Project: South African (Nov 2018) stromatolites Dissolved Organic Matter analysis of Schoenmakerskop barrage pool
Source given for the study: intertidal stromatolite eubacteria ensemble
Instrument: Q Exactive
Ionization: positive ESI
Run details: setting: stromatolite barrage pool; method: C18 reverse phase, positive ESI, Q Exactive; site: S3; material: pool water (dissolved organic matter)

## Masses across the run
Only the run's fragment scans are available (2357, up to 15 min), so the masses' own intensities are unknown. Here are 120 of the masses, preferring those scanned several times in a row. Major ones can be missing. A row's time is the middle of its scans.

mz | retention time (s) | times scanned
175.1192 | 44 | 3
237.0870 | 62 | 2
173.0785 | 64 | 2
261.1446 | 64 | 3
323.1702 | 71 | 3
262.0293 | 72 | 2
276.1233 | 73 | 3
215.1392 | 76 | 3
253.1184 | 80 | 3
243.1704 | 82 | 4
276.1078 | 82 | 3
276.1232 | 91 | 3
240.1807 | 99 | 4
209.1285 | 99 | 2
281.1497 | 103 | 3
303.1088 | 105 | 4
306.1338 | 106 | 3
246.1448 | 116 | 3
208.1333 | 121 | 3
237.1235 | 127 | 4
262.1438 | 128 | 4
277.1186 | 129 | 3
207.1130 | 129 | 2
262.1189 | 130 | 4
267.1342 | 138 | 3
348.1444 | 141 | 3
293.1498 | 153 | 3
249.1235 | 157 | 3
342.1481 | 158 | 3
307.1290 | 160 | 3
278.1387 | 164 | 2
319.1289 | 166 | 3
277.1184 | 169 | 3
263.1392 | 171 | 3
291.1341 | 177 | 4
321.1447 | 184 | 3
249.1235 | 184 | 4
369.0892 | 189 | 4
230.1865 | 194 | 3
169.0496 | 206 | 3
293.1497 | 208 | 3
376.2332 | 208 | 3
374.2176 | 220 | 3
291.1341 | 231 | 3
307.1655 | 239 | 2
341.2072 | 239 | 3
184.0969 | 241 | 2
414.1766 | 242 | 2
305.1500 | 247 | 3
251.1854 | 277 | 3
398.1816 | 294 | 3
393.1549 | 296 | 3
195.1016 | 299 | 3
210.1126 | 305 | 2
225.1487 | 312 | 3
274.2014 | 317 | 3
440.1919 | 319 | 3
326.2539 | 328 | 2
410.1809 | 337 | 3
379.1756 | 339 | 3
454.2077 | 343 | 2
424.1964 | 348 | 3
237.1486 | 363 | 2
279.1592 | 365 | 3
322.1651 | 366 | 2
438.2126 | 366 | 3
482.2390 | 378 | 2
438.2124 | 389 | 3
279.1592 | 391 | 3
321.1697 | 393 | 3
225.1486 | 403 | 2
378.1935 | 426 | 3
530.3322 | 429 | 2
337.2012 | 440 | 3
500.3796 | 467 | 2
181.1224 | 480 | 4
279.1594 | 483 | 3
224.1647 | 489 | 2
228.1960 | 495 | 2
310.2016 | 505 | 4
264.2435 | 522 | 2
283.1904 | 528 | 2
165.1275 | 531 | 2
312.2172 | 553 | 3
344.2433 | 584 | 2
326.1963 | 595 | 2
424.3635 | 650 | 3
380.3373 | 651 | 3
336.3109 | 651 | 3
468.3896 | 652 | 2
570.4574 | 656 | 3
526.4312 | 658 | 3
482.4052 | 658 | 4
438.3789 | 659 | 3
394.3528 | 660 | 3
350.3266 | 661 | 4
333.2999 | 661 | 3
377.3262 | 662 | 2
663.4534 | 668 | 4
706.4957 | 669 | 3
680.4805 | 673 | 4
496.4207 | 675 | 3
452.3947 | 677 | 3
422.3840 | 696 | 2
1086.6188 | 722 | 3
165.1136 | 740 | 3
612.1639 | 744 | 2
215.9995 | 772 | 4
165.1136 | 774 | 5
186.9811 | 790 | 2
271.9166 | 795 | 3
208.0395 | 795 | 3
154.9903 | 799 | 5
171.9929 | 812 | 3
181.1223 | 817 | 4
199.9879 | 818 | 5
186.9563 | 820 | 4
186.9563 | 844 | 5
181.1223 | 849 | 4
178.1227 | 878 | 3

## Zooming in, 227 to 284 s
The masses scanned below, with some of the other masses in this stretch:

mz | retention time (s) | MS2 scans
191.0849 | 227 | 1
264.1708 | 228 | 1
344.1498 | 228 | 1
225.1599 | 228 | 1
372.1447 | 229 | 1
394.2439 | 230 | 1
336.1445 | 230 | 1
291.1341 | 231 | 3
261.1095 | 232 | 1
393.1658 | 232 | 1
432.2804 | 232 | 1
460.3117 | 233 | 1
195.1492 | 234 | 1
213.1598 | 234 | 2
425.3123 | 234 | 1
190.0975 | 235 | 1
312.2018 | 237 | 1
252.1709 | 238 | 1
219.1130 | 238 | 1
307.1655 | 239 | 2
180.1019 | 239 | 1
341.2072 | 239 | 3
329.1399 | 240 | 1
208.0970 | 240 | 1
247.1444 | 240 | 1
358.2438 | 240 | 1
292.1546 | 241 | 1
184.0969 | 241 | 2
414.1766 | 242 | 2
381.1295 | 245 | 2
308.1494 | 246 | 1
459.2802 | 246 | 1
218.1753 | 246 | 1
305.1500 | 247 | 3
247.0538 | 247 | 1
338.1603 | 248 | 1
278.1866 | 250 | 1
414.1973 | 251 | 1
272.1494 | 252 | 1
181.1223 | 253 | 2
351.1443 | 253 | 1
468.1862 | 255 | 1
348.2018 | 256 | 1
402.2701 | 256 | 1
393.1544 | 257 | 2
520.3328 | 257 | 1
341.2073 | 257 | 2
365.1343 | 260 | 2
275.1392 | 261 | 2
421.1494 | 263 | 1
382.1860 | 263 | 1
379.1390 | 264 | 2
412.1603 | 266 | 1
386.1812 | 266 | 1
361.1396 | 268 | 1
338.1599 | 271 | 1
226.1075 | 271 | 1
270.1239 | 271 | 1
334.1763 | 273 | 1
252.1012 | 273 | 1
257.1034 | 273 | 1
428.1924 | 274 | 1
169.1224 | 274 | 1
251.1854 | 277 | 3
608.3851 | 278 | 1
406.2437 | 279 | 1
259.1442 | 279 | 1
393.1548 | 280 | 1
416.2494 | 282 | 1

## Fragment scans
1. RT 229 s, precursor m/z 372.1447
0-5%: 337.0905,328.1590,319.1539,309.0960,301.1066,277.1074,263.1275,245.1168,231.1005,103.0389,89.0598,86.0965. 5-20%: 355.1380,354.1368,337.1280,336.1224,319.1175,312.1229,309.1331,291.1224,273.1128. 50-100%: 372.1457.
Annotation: Ion C20H22NO6+, likely [M+H]+ of C20H21NO6; structure open. This scan alone may not settle the call.
Peak assignments:
m/z 86.0965 C5H12N+
m/z 89.0598 C4H9O2+
m/z 103.0389 C4H7O3+
m/z 231.1005 C14H15O3+
m/z 245.1168 C15H17O3+
m/z 263.1275 C15H19O4+
m/z 273.1128 C16H17O4+
m/z 277.1074 C15H17O5+
m/z 291.1224 C16H19O5+
m/z 301.1066 C17H17O5+
m/z 312.1229 C18H18NO4+
m/z 319.1175 C17H19O6+
m/z 336.1224 C20H18NO4+
m/z 372.1457 precursor

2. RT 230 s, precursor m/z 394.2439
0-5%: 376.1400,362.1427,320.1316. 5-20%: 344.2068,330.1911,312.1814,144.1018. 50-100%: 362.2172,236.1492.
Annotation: Ion C18H36NO8+, likely [M+H]+ of C18H35NO8; structure open.
Peak assignments:
m/z 144.1018 C7H14NO2+
m/z 236.1492 C10H22NO5+
m/z 312.1814 C16H26NO5+
m/z 330.1911 C16H28NO6+
m/z 344.2068 C17H30NO6+
m/z 362.2172 C17H32NO7+

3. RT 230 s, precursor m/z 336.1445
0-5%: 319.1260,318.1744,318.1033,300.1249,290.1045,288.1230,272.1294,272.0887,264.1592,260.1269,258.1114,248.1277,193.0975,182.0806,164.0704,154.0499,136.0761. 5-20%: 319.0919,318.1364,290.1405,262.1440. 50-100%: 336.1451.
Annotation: Neutral losses: C2H2O3 to 262.1440. Low-mass fragments fit 154.0499 C7H8NO3+, 136.0761 C8H10NO+. Often a marker: 136.0761 (tyrosine immonium); isomers are possible.

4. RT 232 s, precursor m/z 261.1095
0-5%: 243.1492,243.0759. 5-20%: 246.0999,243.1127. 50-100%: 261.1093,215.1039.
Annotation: Best ion formula, uncertain: C13H18NaO4+. This ion alone may not settle the call.
Peak assignments:
m/z 215.1039 C12H16NaO2+
m/z 261.1093 precursor

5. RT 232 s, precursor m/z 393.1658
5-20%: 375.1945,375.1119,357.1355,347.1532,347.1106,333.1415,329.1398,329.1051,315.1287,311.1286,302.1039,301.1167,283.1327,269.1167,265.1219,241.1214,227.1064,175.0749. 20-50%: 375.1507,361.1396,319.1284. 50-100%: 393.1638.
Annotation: Best ion formula, uncertain: C19H25N2O7+. This scan alone may not settle the call.
Peak assignments:
m/z 175.0749 C11H11O2+
m/z 227.1064 C15H15O2+
m/z 241.1214 C16H17O2+
m/z 265.1219 C18H17O2+
m/z 269.1167 C17H17O3+
m/z 283.1327 C18H19O3+
m/z 302.1039 C19H14N2O2+•
m/z 319.1284 C16H19N2O5+
m/z 361.1396 C18H21N2O6+
m/z 393.1638 precursor

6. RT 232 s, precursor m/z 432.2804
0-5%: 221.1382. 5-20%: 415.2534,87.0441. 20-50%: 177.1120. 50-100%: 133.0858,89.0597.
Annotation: Likely Nonaethylene glycol, OCCOCCOCCOCCOCCOCCOCCOCCOCCO (C18H38O10, [M+NH4]+). Class: Organooxygen compounds.
Chance of each structure for C18H38O10 [M+NH4]+:
Nonaethylene glycol, OCCOCCOCCOCCOCCOCCOCCOCCOCCO 0.88
not listed 0.12
Peak assignments:
m/z 87.0441 C4H7O2+
m/z 89.0597 C4H9O2+
m/z 177.1120 C8H17O4+
m/z 415.2534 C18H39O10+

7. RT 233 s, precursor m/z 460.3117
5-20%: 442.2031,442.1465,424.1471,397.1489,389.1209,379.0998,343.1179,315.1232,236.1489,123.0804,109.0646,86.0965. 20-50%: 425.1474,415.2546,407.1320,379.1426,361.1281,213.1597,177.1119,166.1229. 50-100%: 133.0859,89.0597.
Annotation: Best ion formula, uncertain: C20H46NO10+. This scan alone may not settle the call.
Peak assignments:
m/z 89.0597 C4H9O2+
m/z 109.0646 C7H9O+
m/z 123.0804 C8H11O+
m/z 166.1229 C10H16NO+
m/z 177.1119 C8H17O4+
m/z 236.1489 C10H22NO5+
m/z 415.2546 C18H39O10+

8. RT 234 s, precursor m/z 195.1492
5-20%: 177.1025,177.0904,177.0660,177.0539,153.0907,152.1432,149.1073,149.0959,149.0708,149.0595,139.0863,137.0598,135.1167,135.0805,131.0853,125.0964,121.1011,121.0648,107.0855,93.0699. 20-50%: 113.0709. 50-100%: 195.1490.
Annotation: Best ion formula, uncertain: C11H19N2O+.
Peak assignments:
m/z 93.0699 C7H9+
m/z 107.0855 C8H11+
m/z 113.0709 C5H9N2O+
m/z 121.0648 C8H9O+
m/z 125.0964 C8H13O+
m/z 131.0853 C10H11+
m/z 135.0805 C9H11O+
m/z 135.1167 C10H15+
m/z 139.0863 C7H11N2O+
m/z 149.0959 C10H13O+
m/z 149.1073 C9H13N2+
m/z 152.1432 C10H18N+
m/z 195.1490 precursor

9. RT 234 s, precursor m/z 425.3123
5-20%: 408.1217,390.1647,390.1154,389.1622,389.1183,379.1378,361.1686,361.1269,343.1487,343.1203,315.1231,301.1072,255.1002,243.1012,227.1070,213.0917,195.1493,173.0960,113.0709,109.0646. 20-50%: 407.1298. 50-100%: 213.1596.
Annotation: Best ion formula, uncertain: C22H41N4O4+.
Peak assignments:
m/z 109.0646 C7H9O+
m/z 113.0709 C5H9N2O+
m/z 173.0960 C12H13O+
m/z 195.1493 C11H19N2O+
m/z 213.0917 C14H13O2+
m/z 213.1596 C11H21N2O2+
m/z 227.1070 C15H15O2+

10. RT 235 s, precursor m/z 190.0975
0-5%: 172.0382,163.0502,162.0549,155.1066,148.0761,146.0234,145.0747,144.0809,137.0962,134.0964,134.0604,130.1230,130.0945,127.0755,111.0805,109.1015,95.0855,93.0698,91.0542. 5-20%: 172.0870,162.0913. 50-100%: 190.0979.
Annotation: Ion formula C10H12N3O+; adduct and structure open.

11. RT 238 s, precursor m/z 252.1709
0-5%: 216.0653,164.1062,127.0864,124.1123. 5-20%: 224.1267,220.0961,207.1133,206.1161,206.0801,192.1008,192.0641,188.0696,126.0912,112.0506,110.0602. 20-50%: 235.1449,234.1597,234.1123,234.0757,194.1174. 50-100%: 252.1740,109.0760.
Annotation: Neutral losses: NH3 to 235.1449, H2O to 234.1597. Low-mass fragments fit 126.0912 C7H12NO+, 112.0506 C4H6N3O+, 110.0602 C6H8NO+, 109.0760 C6H9N2+.

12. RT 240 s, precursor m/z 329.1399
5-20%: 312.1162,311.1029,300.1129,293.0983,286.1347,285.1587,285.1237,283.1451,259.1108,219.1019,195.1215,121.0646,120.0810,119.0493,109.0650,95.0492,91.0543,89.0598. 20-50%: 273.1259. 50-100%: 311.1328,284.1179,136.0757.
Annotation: Neutral losses: CH3NO to 284.1179. Low-mass fragments fit 136.0757 C8H10NO+, 121.0646 C8H9O+, 120.0810 C8H10N+, 109.0650 C7H9O+, 95.0492 C6H7O+, 91.0543 C7H7+, 89.0598 C4H9O2+. Often a marker: 136.0757 (tyrosine immonium); isomers are possible.

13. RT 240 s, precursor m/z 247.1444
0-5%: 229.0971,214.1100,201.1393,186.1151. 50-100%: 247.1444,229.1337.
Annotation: Ion formula C14H19N2O2+; adduct and structure open.
Peak assignments:
m/z 201.1393 C13H17N2+
m/z 229.1337 C14H17N2O+
m/z 247.1444 precursor

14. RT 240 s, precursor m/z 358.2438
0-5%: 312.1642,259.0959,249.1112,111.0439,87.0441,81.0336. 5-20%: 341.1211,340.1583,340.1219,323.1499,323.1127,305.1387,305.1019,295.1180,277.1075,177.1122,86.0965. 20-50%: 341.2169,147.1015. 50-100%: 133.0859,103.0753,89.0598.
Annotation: Tentatively COCCOCCOCCOCCOCCOCCOCCO or a related isomer (C15H32O8, [M+NH4]+). Class: Organooxygen compounds.
Chance of each structure for C15H32O8 [M+NH4]+:
COCCOCCOCCOCCOCCOCCOCCO 0.40
not listed 0.60
Peak assignments:
m/z 87.0441 C4H7O2+
m/z 89.0598 C4H9O2+
m/z 103.0753 C5H11O2+
m/z 111.0439 C6H7O2+
m/z 147.1015 C7H15O3+
m/z 177.1122 C8H17O4+
m/z 341.2169 C15H33O8+

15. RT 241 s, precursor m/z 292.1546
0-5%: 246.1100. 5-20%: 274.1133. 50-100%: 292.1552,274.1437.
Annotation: Ion C16H22NO4+, likely [M+H]+ of C16H21NO4; structure open. This scan alone may not settle the call.
Peak assignments:
m/z 274.1437 C16H20NO3+
m/z 292.1552 precursor

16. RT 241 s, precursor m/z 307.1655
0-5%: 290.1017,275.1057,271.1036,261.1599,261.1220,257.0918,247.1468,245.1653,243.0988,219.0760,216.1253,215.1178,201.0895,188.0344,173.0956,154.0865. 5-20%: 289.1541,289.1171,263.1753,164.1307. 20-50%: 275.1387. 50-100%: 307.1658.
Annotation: Best ion formula, uncertain: C16H23N2O4+.
Peak assignments:
m/z 154.0865 C8H12NO2+
m/z 164.1307 C10H16N2+•
m/z 215.1178 C13H15N2O+
m/z 245.1653 C15H21N2O+
m/z 261.1599 C15H21N2O2+
m/z 263.1753 C15H23N2O2+
m/z 275.1387 C15H19N2O3+
m/z 289.1541 C16H21N2O3+
m/z 307.1658 precursor

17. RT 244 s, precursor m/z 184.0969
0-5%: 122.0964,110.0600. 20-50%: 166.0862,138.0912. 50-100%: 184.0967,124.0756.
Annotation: Ion formula C9H14NO3+; adduct and structure open.
Peak assignments:
m/z 110.0600 C6H8NO+
m/z 124.0756 C7H10NO+
m/z 138.0912 C8H12NO+
m/z 166.0862 C9H12NO2+
m/z 184.0967 precursor

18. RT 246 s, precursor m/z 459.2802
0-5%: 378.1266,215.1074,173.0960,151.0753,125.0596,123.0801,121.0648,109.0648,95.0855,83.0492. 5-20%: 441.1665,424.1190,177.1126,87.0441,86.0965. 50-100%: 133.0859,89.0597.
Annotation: Likely decaethylene glycol, OCCOCCOCCOCCOCCOCCOCCOCCOCCOCCO (C20H42O11, [M+H]+). Class: Organooxygen compounds.
Chance of each structure for C20H42O11 [M+H]+:
decaethylene glycol, OCCOCCOCCOCCOCCOCCOCCOCCOCCOCCO 0.85
not listed 0.15
Peak assignments:
m/z 87.0441 C4H7O2+
m/z 89.0597 C4H9O2+
m/z 109.0648 C7H9O+
m/z 121.0648 C8H9O+
m/z 151.0753 C9H11O2+
m/z 177.1126 C8H17O4+

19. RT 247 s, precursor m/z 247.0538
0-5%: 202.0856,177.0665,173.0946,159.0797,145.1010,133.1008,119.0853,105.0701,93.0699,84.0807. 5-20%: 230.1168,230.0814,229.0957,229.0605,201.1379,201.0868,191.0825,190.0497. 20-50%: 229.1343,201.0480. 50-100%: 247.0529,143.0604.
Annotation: [M+H]+ of C12H10N2O2S; best candidate, uncertain: Dihydrocamalexic acid, O=C(O)C1CSC(c2c[nH]c3ccccc23)=N1. Class: Carboxylic acids and derivatives.
Chance of each structure for C12H10N2O2S [M+H]+:
Dihydrocamalexic acid, O=C(O)C1CSC(c2c[nH]c3ccccc23)=N1 0.56
O=C(O)C1CSC(c2cccc3[nH]ccc23)=N1 0.03
not listed 0.41
Peak assignments:
m/z 105.0701 C8H9+
m/z 119.0853 C9H11+
m/z 143.0604 C9H7N2+
m/z 159.0797 C11H11O+
m/z 177.0665 C9H9N2O2+
m/z 201.0480 C11H9N2S+
m/z 247.0529 precursor

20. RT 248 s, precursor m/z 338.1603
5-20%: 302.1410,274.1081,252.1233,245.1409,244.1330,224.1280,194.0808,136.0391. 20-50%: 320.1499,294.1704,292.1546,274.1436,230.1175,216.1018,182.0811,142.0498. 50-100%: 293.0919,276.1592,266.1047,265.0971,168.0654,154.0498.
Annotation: Neutral losses: H2O to 320.1499, CO2 to 294.1704, CH2O2 to 292.1546, CH2O2 + H2O to 274.1436. Low-mass fragments fit 168.0654 C8H10NO3+, 154.0498 C7H8NO3+, 142.0498 C6H8NO3+.

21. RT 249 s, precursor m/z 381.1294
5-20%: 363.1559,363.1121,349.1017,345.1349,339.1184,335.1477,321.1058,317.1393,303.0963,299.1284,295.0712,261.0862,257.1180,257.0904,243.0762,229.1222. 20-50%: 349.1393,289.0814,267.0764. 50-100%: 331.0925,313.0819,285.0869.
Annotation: Ion C17H21N2O8+, likely [M+H]+ of C17H20N2O8; structure open.
Peak assignments:
m/z 229.1222 C15H17O2+
m/z 243.0762 C13H11N2O3+
m/z 257.1180 C16H17O3+
m/z 261.0862 C13H13N2O4+
m/z 267.0764 C15H11N2O3+
m/z 285.0869 C15H13N2O4+
m/z 289.0814 C14H13N2O5+
m/z 295.0712 C16H11N2O4+
m/z 313.0819 C16H13N2O5+
m/z 331.0925 C16H15N2O6+
m/z 339.1184 C15H19N2O7+

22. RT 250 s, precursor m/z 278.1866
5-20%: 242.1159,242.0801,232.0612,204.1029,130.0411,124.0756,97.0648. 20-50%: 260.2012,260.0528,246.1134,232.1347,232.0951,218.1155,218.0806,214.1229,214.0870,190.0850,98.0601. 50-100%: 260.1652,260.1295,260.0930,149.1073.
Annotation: Low-mass fragments fit 149.1073 C9H13N2+, 124.0756 C7H10NO+, 98.0601 C5H8NO+, 97.0648 C6H9O+.

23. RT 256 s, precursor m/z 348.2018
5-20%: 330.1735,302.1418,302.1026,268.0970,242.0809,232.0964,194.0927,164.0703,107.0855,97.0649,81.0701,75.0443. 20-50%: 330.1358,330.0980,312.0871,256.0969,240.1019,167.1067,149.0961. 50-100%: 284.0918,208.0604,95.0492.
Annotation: Best ion formula, uncertain: C16H30NO7+. The call may need more than this one scan.

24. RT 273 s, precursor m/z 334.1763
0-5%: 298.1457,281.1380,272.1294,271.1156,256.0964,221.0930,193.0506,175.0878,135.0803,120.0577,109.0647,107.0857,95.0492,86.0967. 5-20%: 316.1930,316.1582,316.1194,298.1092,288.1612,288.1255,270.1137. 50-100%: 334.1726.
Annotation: Low-mass fragments fit 135.0803 C9H11O+, 109.0647 C7H9O+, 107.0857 C8H11+, 95.0492 C6H7O+, 86.0967 C5H12N+. Often a marker: 86.0967 (leucine or isoleucine immonium); isomers are possible.

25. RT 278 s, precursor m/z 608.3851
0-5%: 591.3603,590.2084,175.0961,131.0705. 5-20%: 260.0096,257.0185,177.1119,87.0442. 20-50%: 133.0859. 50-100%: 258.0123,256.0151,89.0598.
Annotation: Ion formula C26H58NO14+; adduct and structure open.

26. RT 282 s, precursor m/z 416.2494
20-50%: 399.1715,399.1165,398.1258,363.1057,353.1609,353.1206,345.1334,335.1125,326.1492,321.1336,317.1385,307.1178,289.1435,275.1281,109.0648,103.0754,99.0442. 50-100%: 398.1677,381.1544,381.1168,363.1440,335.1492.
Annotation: Ion formula C17H38NO10+; adduct and structure open. This scan alone may not settle the call. Some main peaks are unassigned, so the spectrum may be mixed.

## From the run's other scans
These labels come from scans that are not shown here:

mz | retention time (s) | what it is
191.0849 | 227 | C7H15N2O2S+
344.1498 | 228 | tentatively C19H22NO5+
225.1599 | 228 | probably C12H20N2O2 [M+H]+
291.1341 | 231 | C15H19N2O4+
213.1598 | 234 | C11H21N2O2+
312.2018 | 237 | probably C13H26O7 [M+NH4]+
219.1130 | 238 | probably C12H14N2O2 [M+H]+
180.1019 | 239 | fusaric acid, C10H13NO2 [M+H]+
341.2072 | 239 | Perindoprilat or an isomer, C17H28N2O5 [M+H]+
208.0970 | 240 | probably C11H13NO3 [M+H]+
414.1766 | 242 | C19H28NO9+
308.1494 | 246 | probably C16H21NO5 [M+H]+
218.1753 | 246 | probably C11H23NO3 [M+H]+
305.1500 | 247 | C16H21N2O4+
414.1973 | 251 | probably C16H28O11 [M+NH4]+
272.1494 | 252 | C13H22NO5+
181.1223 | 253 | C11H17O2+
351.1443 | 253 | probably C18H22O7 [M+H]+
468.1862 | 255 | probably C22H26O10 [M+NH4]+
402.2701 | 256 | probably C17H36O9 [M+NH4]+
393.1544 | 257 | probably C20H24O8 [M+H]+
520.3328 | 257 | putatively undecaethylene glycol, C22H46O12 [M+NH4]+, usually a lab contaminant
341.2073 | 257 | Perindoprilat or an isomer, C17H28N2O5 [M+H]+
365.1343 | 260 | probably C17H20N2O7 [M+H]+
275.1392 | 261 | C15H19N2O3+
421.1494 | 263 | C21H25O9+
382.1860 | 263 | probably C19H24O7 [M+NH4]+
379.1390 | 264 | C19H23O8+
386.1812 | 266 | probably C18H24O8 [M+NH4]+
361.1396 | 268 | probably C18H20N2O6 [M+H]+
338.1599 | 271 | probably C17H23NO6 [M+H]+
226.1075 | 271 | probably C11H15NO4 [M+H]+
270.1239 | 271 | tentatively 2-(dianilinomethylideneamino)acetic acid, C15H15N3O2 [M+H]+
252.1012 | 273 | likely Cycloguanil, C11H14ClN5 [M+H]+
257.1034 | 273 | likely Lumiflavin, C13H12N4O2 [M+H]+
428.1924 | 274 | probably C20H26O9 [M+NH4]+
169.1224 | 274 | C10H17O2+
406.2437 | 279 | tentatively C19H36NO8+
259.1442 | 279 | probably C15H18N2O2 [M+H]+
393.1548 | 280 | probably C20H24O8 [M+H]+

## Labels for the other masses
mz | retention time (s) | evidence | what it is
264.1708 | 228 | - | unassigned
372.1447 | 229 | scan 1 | probably C20H21NO6 [M+H]+
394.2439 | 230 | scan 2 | probably C18H35NO8 [M+H]+
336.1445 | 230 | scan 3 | unassigned
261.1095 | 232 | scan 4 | tentatively C13H18NaO4+
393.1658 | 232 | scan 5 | tentatively C19H25N2O7+
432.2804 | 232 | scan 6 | likely Nonaethylene glycol, C18H38O10 [M+NH4]+, usually a lab contaminant
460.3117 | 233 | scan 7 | tentatively C20H46NO10+
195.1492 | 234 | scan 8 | tentatively C11H19N2O+
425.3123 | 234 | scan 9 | tentatively C22H41N4O4+
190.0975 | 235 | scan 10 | probably C10H12N3O+
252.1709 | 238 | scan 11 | unassigned
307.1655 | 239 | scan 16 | tentatively C16H23N2O4+
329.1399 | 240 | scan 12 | unassigned
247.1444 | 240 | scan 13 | C14H19N2O2+
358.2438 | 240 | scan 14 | tentatively COCCOCCOCCOCCOCCOCCOCCO or an isomer, C15H32O8 [M+NH4]+, usually a lab contaminant
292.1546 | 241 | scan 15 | probably C16H21NO4 [M+H]+
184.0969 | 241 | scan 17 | C9H14NO3+
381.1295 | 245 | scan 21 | probably C17H20N2O8 [M+H]+
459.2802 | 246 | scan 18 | likely decaethylene glycol, C20H42O11 [M+H]+, usually a lab contaminant
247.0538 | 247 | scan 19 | tentatively Dihydrocamalexic acid, C12H10N2O2S [M+H]+
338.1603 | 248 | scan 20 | unassigned
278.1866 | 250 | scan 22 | unassigned
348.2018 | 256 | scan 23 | tentatively C16H30NO7+
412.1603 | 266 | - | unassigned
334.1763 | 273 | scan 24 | unassigned
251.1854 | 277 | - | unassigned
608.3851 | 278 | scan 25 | probably C26H58NO14+, in a PEG-type series, so probably a contaminant
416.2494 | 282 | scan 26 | probably C17H38NO10+ (the spectrum may be mixed)